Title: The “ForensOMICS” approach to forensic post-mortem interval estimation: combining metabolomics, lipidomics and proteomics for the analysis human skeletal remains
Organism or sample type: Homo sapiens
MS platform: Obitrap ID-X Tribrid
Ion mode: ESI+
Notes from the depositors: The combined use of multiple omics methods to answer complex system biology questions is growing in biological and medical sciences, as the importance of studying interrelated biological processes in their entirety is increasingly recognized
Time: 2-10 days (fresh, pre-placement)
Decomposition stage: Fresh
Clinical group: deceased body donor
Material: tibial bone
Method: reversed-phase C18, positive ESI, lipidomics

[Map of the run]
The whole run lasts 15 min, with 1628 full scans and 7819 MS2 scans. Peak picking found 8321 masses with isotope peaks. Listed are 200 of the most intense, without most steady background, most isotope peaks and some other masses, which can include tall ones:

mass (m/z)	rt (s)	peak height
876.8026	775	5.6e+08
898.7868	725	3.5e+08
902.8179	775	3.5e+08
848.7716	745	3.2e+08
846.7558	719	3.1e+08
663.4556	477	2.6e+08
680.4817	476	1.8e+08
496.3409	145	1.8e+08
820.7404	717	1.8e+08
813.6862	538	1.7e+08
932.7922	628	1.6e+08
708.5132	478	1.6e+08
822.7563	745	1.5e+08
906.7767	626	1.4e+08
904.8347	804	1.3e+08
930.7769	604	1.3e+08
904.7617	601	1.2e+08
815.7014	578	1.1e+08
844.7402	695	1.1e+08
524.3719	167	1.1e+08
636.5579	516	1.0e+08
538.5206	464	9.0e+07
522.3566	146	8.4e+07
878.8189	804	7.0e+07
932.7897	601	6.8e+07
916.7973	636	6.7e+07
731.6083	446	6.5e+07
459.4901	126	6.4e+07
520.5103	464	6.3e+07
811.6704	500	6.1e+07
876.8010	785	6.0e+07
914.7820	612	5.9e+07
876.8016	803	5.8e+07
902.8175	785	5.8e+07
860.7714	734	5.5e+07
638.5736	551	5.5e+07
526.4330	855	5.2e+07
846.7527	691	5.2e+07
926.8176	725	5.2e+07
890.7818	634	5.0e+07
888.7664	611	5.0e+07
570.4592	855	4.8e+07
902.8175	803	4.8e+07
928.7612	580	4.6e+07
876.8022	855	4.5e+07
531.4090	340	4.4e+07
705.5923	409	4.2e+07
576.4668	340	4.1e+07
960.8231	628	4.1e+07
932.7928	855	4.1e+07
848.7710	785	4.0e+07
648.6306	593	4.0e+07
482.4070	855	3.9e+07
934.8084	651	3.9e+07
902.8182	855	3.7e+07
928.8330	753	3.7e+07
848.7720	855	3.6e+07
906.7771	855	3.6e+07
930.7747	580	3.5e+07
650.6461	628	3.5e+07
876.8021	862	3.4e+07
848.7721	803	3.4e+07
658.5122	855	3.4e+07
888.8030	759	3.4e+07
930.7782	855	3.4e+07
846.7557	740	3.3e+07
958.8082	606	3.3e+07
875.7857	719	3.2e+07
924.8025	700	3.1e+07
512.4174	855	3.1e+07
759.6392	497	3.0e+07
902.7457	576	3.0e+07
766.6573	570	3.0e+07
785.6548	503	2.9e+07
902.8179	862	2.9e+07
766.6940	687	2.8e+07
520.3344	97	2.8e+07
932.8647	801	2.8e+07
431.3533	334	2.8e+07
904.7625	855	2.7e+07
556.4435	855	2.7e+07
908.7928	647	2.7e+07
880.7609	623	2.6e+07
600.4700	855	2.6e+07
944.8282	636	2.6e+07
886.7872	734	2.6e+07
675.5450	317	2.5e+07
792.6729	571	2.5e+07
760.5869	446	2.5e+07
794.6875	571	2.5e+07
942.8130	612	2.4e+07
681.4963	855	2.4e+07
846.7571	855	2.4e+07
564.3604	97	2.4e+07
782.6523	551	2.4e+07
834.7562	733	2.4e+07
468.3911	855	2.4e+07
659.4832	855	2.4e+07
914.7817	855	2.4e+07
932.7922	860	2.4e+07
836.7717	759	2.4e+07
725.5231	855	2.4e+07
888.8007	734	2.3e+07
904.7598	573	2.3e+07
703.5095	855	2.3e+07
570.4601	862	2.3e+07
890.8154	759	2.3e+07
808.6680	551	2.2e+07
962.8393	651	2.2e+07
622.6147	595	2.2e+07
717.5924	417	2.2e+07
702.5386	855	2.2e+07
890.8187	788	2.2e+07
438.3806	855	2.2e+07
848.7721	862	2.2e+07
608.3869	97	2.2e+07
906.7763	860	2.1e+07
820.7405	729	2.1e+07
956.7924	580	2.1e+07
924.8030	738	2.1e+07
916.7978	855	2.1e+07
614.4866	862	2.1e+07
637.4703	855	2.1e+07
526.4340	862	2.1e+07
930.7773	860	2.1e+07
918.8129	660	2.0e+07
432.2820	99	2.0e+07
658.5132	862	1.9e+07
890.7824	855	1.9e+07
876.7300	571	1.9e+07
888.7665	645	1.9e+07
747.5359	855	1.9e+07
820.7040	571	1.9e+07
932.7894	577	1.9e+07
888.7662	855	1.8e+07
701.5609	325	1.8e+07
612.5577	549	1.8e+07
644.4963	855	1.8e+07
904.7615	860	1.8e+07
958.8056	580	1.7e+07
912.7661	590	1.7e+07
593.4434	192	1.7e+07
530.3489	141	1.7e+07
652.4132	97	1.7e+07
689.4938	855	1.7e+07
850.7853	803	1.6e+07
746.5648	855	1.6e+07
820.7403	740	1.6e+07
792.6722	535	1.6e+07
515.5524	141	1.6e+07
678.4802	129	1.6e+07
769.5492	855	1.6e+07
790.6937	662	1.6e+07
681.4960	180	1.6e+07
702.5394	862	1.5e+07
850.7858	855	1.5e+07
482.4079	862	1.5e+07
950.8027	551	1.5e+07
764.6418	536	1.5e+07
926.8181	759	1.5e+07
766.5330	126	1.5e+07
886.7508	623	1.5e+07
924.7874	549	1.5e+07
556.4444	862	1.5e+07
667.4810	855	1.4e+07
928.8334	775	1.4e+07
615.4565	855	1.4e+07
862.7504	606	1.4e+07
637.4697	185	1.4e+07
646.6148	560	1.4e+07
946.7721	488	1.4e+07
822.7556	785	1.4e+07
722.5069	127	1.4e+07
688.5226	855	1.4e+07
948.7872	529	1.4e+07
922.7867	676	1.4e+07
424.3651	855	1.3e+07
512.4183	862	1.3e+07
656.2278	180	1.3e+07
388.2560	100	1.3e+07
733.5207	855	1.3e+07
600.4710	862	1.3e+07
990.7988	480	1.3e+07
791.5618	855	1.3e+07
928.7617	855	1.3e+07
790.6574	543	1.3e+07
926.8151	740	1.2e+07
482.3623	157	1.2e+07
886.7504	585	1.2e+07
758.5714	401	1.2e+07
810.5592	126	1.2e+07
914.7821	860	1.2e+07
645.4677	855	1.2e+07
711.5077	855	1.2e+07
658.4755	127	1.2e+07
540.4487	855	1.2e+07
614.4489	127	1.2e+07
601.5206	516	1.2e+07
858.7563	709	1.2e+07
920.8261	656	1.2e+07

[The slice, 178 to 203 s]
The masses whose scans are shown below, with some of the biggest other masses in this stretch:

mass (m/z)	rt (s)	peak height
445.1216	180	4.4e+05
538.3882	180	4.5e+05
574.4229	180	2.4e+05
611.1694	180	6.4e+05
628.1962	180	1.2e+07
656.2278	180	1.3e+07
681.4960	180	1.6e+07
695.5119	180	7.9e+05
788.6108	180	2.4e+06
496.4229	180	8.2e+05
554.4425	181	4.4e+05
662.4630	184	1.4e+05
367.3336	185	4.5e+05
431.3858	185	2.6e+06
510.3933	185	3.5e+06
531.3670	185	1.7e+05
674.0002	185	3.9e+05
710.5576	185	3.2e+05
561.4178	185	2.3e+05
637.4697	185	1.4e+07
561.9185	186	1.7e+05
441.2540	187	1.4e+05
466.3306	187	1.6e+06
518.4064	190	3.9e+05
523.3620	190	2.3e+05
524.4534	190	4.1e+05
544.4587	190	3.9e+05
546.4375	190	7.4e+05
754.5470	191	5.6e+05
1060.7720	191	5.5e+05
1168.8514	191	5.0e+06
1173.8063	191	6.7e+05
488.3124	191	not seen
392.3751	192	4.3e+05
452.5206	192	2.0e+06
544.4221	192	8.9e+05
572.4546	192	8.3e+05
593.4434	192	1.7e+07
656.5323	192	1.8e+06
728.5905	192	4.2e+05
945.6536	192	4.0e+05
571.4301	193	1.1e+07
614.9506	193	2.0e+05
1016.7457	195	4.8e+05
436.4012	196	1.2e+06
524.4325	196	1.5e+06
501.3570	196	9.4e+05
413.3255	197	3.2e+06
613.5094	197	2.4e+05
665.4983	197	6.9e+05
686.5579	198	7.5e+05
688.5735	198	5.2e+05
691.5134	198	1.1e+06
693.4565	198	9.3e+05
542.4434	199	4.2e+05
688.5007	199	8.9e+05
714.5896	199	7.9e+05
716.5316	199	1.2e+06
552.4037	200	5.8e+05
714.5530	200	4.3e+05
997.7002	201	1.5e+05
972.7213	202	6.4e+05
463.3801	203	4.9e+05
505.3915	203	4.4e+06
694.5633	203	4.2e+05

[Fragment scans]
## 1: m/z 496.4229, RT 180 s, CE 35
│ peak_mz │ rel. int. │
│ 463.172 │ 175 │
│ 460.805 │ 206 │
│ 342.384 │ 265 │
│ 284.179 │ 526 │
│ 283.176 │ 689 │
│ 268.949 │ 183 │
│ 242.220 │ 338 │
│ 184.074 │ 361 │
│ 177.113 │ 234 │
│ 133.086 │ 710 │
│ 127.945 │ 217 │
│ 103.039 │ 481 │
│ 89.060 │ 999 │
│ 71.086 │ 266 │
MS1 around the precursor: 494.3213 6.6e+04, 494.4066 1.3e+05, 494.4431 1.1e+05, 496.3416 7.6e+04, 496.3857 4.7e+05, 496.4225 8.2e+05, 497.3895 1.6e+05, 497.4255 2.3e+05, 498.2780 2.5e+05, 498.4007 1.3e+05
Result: By mass alone: 103.039 C4H7O3+, 89.060 C4H9O2+, 71.086 C5H11+.

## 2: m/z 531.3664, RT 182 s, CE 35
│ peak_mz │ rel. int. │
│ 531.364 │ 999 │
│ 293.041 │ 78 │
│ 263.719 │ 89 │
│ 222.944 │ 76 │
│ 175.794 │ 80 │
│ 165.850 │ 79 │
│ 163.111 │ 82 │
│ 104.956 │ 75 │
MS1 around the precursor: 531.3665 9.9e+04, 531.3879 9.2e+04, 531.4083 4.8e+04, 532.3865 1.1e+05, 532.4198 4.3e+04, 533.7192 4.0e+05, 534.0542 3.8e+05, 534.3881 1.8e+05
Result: Best ion formula, uncertain: C30H52NaO6+. This ion alone may not settle the call. The spectrum may be mixed.

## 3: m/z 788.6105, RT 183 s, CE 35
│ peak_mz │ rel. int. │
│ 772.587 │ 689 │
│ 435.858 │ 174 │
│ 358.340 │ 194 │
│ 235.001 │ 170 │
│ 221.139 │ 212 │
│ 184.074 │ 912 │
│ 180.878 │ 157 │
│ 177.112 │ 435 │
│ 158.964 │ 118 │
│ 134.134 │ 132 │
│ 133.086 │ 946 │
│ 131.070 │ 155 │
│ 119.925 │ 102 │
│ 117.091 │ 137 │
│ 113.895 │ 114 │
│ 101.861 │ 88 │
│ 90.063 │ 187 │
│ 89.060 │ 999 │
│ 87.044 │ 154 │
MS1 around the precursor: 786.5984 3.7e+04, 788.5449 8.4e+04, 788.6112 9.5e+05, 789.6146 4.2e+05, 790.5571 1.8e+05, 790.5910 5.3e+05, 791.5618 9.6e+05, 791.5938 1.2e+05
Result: By mass alone: 131.070 C6H11O3+, 117.091 C6H13O2+, 89.060 C4H9O2+, 87.044 C4H7O2+.

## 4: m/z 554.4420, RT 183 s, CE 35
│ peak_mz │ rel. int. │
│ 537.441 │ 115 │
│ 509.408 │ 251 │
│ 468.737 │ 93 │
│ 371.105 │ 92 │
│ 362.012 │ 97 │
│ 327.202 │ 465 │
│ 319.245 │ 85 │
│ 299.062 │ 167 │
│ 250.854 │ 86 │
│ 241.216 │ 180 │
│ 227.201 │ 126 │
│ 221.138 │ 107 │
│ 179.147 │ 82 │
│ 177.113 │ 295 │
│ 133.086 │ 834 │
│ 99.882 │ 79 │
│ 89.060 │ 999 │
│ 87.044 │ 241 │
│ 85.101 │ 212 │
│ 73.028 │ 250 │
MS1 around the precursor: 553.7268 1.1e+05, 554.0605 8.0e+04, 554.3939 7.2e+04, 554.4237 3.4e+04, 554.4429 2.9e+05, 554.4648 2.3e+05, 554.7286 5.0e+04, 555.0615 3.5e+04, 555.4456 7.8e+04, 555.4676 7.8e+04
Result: By mass alone: 89.060 C4H9O2+, 87.044 C4H7O2+, 85.101 C6H13+, 73.028 C3H5O2+. The spectrum may be mixed.

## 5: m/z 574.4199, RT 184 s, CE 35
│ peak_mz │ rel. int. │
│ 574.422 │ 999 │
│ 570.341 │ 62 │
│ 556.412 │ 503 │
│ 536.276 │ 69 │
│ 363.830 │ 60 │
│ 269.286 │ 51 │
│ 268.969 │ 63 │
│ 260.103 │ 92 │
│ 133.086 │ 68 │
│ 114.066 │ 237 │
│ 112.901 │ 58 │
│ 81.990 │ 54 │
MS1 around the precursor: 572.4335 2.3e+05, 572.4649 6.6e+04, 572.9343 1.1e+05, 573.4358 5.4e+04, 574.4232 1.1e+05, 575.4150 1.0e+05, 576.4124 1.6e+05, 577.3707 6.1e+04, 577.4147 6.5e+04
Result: Best ion formula, uncertain: C33H56N3O5+. A better scan would help confirm this. (p = 0.71).
Fragment ions:
  574.422 C33H56N3O5+ precursor
  556.412 C33H54N3O4+ (H2O lost)
  260.103 C13H14N3O3+
  114.066 C4H8N3O+

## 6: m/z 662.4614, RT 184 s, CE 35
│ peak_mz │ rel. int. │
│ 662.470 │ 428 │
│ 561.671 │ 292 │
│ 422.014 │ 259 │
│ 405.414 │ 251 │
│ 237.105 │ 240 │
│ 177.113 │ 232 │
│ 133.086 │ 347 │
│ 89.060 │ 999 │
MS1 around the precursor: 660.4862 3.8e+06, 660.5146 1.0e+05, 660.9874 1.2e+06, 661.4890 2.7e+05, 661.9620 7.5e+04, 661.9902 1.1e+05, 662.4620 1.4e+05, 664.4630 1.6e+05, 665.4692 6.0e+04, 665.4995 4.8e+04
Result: By mass alone: 89.060 C4H9O2+. The spectrum may be mixed.

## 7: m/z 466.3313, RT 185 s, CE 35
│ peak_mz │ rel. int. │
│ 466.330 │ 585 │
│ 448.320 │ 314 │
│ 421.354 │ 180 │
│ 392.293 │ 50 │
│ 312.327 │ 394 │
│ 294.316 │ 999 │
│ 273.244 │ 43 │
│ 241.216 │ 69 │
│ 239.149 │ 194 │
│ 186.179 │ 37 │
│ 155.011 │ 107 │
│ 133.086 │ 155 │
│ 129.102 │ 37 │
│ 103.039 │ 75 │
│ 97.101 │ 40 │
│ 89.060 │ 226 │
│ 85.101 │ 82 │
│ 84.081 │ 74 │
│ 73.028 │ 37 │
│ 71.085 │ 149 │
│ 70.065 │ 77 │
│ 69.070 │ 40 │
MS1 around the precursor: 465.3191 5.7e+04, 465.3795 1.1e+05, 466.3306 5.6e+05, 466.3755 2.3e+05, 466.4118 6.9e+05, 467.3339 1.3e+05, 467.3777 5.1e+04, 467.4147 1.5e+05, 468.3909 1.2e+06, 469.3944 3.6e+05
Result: Likely formula C23H48NO6P ([M+H]+, ion C23H49NO6P+). (p = 0.78) Likely class: Glycerophospholipids. The spectrum may be mixed.
Structure candidates for C23H48NO6P [M+H]+, most likely first:
  CCCCCCCCC=CCCCCCCCCC(CN)OP(=O)(O)OCC(O)CO, p=4%
  CCCCCCCCC=CCCCCCCCCNCCOP(=O)(O)OCC(O)CO (in silico), p=4%
  none of these, p=92%
Fragment ions:
  466.330 C23H49NO6P+ precursor
  448.320 C23H47NO5P+ (H2O lost)
  392.293 C20H43NO4P+ (C3H6O2 lost)
  312.327 C20H42NO+
  294.316 C20H40N+
  273.244 C16H33O3+
  241.216 C15H29O2+
  155.011 C3H8O5P+
  103.039 C4H7O3+
  97.101 C7H13+
  85.101 C6H13+
  84.081 C5H10N+
  71.085 C5H11+
  70.065 C4H8N+
  69.070 C5H9+

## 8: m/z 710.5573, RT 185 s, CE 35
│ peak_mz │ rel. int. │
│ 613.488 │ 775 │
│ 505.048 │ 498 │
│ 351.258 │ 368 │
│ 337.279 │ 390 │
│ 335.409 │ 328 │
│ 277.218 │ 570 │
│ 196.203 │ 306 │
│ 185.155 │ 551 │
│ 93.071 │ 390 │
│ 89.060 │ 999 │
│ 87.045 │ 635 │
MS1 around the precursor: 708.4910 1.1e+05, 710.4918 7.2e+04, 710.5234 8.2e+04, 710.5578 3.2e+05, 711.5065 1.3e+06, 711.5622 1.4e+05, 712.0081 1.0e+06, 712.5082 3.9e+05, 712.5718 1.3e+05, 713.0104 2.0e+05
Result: Best ion formula, uncertain: C41H76NO8+. A better scan would help confirm this.

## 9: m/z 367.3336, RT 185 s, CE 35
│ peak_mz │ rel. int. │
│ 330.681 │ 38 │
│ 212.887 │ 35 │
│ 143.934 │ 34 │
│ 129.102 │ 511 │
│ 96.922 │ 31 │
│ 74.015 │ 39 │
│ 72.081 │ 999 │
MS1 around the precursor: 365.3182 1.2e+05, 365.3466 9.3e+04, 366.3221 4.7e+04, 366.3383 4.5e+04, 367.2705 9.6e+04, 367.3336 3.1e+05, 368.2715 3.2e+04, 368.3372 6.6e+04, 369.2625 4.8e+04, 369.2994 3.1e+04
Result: Best ion formula, uncertain: C22H43N2O2+. A better scan would help confirm this. (p = 0.72).
Fragment ions:
  129.102 C6H13N2O+
  72.081 C4H10N+

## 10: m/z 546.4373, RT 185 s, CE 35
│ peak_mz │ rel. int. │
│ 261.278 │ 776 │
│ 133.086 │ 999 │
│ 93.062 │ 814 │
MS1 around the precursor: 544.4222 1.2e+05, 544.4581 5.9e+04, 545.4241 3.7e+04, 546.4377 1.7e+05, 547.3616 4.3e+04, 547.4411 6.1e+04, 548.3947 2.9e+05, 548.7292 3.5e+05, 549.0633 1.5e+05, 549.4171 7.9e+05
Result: Best ion formula, uncertain: C30H60NO7+.

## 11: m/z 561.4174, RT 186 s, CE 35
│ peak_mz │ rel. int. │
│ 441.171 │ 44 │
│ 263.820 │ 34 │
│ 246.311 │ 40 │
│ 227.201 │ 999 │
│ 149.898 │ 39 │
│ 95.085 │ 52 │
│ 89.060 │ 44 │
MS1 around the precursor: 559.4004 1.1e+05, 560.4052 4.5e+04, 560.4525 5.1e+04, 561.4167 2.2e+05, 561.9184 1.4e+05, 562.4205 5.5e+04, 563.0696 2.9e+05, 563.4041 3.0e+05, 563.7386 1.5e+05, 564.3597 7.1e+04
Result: Tentative formulas, best first: C34H57O6+, score 0.29. By mass alone: 95.085 C7H11+.

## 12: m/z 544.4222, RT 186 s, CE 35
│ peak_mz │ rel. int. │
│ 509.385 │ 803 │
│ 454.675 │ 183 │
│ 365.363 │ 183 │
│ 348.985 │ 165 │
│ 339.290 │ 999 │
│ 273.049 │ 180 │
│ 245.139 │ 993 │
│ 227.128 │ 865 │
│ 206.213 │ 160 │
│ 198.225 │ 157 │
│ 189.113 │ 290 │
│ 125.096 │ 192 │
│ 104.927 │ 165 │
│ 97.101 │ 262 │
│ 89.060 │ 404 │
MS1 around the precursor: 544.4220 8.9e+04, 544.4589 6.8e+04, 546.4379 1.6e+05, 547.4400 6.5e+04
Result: Best ion formula, uncertain: C30H58NO7+.
Fragment ions:
  509.385 C30H53O6+ (H2O + NH3 lost)
  339.290 C21H39O3+
  245.139 C12H21O5+
  227.128 C12H19O4+
  189.113 C9H17O4+
  125.096 C8H13O+
  97.101 C7H13+

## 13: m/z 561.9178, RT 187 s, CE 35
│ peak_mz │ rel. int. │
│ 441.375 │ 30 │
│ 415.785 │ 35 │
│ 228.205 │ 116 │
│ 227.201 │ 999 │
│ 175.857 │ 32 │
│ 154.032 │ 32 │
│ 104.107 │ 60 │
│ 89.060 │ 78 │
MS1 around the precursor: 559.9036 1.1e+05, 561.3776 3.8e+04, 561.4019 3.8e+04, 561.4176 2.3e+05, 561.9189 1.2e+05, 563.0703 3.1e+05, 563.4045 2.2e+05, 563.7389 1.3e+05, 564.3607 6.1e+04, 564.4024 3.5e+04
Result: By mass alone: 104.107 C5H14NO+, 89.060 C4H9O2+. The spectrum may be mixed.

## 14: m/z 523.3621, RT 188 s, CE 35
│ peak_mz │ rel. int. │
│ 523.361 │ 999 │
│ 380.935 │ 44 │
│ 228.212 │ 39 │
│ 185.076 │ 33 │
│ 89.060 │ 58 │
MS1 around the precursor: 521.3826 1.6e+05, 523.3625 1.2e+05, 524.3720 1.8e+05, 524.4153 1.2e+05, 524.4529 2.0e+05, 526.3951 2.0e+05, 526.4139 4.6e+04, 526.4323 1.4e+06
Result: Ion formula C28H52NaO7+; adduct and structure open. A better scan would help confirm this.

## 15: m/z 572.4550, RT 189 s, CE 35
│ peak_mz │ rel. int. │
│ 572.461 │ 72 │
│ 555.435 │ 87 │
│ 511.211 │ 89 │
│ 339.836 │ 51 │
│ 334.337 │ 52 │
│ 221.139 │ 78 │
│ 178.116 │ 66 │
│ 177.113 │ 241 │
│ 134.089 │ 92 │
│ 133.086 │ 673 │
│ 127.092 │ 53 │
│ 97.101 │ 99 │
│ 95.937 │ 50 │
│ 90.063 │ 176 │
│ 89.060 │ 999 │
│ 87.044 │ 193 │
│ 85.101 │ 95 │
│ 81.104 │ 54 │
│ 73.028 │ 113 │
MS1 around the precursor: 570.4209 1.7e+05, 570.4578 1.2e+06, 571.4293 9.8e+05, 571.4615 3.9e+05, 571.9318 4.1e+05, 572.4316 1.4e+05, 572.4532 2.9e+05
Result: Tentative formulas, best first: C32H62NO7+, score 0.18. By mass alone: 97.101 C7H13+, 89.060 C4H9O2+, 87.044 C4H7O2+, 85.101 C6H13+, 73.028 C3H5O2+. The spectrum may be mixed.

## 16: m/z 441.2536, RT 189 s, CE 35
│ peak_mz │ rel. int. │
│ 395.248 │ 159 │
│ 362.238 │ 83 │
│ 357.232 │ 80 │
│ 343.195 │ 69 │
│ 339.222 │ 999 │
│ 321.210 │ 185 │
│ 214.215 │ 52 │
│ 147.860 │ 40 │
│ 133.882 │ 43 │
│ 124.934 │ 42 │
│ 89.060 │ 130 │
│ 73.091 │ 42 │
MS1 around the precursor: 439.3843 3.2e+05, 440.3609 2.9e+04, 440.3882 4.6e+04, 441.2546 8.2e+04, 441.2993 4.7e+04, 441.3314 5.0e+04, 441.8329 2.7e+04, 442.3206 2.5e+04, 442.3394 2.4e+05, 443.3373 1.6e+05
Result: Tentative formulas, best first: C21H37N4O4S+, score 0.39. By mass alone: 89.060 C4H9O2+. The spectrum may be mixed.

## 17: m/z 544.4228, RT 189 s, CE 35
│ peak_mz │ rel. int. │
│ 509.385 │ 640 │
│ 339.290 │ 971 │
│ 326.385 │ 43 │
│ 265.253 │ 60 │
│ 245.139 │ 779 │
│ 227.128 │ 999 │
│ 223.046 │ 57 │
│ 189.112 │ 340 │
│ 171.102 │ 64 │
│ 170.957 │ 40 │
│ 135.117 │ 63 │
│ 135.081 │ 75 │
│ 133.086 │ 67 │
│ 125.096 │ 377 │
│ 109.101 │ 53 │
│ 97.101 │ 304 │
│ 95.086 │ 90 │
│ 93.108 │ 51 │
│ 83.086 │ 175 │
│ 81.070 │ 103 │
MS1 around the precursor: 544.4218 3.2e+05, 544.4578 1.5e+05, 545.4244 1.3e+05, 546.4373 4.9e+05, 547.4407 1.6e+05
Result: Best ion formula, uncertain: C30H58NO7+.
Fragment ions:
  509.385 C30H53O6+ (H2O + NH3 lost)
  339.290 C21H39O3+
  265.253 C18H33O+
  245.139 C12H21O5+
  227.128 C12H19O4+
  189.112 C9H17O4+
  171.102 C9H15O3+
  135.117 C10H15+
  135.081 C9H11O+
  125.096 C8H13O+
  109.101 C8H13+
  97.101 C7H13+
  95.086 C7H11+
  83.086 C6H11+
  81.070 C6H9+

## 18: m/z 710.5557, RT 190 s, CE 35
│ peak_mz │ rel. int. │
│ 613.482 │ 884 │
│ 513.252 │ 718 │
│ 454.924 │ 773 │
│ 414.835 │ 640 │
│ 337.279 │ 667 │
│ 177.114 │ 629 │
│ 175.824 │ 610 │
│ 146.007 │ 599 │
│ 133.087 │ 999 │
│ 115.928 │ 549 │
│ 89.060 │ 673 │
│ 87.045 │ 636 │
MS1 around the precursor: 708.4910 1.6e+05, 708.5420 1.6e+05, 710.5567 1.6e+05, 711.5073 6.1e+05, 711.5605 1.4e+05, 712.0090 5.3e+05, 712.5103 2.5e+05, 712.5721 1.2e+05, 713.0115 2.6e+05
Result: Best ion formula, uncertain: C41H76NO8+. A better scan would help confirm this.

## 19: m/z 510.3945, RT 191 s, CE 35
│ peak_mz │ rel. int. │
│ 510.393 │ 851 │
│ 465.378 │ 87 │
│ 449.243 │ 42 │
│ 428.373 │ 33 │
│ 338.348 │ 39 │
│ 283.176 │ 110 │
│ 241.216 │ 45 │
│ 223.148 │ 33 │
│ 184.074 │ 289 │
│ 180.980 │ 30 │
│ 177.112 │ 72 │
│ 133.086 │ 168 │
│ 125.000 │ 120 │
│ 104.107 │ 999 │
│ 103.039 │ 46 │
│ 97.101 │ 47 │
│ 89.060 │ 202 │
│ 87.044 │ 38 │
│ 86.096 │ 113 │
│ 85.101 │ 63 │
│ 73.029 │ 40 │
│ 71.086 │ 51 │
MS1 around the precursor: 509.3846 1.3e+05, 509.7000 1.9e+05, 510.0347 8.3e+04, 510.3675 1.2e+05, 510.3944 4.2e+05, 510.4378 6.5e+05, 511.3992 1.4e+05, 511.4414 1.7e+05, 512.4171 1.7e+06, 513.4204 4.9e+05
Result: Likely formula C26H56NO6P ([M+H]+, ion C26H57NO6P+). (p = 0.92) Likely class: Glycerophospholipids. The spectrum may be mixed.
Fragment ions:
  510.393 C26H57NO6P+ precursor
  241.216 C15H29O2+
  184.074 C5H15NO4P+
  125.000 C2H6O4P+
  104.107 C5H14NO+
  103.039 C4H7O3+
  97.101 C7H13+
  86.096 C5H12N+
  85.101 C6H13+
  71.086 C5H11+

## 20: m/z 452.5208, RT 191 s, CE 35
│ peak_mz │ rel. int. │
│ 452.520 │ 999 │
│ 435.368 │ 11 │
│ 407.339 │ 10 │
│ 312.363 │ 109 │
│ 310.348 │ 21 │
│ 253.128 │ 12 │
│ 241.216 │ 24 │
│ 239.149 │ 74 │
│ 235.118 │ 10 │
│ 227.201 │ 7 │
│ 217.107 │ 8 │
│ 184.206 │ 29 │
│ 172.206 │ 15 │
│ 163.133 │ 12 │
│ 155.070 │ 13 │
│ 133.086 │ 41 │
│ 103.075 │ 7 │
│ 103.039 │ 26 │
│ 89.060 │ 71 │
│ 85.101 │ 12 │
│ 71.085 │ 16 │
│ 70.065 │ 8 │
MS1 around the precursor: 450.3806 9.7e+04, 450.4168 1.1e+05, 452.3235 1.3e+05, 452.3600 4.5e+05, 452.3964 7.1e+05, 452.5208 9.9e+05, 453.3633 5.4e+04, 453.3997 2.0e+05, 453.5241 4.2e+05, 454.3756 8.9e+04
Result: Likely tris-decyl(methyl)azanium, CCCCCCCCCC[N+](C)(CCCCCCCCCC)CCCCCCCCCC or a close isomer (C31H66N, [M]+). The spectrum may be mixed.

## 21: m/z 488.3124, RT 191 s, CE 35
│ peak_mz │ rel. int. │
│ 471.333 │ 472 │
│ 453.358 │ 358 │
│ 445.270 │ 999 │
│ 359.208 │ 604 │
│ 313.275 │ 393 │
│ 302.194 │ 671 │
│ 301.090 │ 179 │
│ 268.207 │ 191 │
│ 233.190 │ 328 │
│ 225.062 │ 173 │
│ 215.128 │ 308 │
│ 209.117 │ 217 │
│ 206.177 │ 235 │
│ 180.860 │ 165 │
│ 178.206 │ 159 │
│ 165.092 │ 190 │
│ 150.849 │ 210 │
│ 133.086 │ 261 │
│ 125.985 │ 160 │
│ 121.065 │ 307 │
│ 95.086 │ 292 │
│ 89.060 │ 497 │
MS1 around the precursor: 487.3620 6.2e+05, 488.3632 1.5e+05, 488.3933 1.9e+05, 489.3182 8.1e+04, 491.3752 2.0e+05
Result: Best ion formula, uncertain: C23H48NNaO6P+. A better scan would help confirm this.

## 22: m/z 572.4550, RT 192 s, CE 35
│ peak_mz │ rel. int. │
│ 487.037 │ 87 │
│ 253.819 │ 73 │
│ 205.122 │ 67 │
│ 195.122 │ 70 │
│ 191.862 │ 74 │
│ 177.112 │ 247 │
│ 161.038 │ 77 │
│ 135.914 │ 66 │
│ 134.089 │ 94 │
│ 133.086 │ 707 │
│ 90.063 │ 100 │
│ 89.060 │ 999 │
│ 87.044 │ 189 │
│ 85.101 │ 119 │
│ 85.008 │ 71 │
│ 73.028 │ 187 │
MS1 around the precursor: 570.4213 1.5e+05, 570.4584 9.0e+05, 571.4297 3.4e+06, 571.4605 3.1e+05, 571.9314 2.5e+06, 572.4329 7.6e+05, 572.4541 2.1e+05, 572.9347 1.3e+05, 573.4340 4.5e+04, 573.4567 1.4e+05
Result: Tentative formulas, best first: C32H62NO7+, score 0.25. By mass alone: 89.060 C4H9O2+, 87.044 C4H7O2+, 85.101 C6H13+, 73.028 C3H5O2+. The spectrum may be mixed.

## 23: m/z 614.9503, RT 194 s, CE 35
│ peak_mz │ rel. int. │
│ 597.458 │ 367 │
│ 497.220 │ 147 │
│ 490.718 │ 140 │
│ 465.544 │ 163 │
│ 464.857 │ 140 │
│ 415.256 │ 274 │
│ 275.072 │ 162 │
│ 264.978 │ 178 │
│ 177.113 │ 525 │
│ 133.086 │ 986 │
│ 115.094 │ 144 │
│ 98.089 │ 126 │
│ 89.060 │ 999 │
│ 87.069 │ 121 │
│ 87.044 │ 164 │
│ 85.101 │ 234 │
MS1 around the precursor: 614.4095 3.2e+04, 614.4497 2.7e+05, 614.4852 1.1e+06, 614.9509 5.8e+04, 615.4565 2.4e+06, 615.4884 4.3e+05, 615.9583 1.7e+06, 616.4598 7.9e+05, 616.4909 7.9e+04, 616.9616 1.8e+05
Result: By mass alone: 89.060 C4H9O2+, 87.044 C4H7O2+, 85.101 C6H13+. The spectrum may be mixed.

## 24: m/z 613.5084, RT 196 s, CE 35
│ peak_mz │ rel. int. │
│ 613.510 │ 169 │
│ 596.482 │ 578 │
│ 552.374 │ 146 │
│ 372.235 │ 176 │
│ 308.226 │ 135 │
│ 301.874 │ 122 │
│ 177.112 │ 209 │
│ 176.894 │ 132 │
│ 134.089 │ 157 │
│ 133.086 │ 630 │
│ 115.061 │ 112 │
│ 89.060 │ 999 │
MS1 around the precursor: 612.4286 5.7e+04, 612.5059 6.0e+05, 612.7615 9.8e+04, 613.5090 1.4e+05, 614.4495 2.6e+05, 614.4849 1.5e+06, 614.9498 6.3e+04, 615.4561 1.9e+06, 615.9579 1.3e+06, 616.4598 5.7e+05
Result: Neutral losses: NH3 to 596.482. By mass alone: 89.060 C4H9O2+.

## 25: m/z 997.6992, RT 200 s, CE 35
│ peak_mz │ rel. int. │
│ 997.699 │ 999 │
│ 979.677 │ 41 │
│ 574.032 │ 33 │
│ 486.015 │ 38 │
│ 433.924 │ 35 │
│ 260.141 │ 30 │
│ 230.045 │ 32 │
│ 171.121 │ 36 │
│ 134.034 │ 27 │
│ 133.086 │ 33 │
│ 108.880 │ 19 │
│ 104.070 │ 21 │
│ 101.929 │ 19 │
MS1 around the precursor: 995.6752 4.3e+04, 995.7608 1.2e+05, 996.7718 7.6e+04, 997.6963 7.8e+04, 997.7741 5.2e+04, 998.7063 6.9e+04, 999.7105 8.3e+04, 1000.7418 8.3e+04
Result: Best ion formula, uncertain: C50H102NaO17+. This ion alone may not settle the call.

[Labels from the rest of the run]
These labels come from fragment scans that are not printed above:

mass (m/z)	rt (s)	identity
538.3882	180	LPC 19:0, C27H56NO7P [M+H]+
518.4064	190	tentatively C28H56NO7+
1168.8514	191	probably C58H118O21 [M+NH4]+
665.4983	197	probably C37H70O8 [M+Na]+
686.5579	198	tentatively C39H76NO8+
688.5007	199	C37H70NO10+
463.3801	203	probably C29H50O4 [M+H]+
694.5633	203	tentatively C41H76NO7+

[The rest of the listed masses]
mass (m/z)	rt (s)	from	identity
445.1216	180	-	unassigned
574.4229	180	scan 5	tentatively C33H56N3O5+
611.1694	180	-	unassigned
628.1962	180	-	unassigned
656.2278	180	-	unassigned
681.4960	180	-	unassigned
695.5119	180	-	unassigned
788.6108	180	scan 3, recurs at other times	unassigned (perhaps background, or a peak's tail)
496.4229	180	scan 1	unassigned
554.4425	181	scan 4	unassigned
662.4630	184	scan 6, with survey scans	probably an isotope peak of 661.9607
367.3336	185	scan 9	tentatively C22H43N2O2+
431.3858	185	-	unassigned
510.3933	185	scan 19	probably C26H56NO6P [M+H]+ (the spectrum may be mixed)
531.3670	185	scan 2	tentatively C30H52NaO6+ (the spectrum may be mixed)
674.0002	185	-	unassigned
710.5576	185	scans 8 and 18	tentatively C41H76NO8+
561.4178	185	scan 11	unassigned
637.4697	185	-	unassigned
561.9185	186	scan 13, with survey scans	probably an isotope peak of 561.4178
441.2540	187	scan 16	unassigned
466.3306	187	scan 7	probably C23H48NO6P [M+H]+ (the spectrum may be mixed)
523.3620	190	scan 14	probably C28H52NaO7+
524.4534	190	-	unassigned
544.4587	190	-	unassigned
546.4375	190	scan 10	tentatively C30H60NO7+
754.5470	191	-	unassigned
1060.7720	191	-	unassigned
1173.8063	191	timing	probably [M+Na]+ of the molecule that gives 1168.8514 (C58H118O21)
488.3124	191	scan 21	tentatively C23H48NNaO6P+ (not in the survey scan, so doubtful)
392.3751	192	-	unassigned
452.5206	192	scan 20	likely tris-decyl(methyl)azanium or an isomer, C31H66N [M]+ (the spectrum may be mixed), usually a lab contaminant
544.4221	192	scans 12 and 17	tentatively C30H58NO7+
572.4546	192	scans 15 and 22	unassigned
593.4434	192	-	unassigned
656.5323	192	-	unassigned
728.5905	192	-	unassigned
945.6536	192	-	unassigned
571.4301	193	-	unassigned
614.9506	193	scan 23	unassigned
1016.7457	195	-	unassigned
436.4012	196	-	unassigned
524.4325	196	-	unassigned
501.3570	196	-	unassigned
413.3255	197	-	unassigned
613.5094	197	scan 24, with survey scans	probably an isotope peak of 612.5059
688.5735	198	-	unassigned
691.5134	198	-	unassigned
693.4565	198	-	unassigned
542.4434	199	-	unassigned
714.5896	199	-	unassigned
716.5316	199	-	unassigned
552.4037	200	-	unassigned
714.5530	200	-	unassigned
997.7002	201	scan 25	tentatively C50H102NaO17+
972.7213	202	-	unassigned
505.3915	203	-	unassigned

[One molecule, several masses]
- At 191 s, 2 masses probably come from one molecule, C58H118O21: 1168.8514 [M+NH4]+ and 1173.8063 [M+Na]+.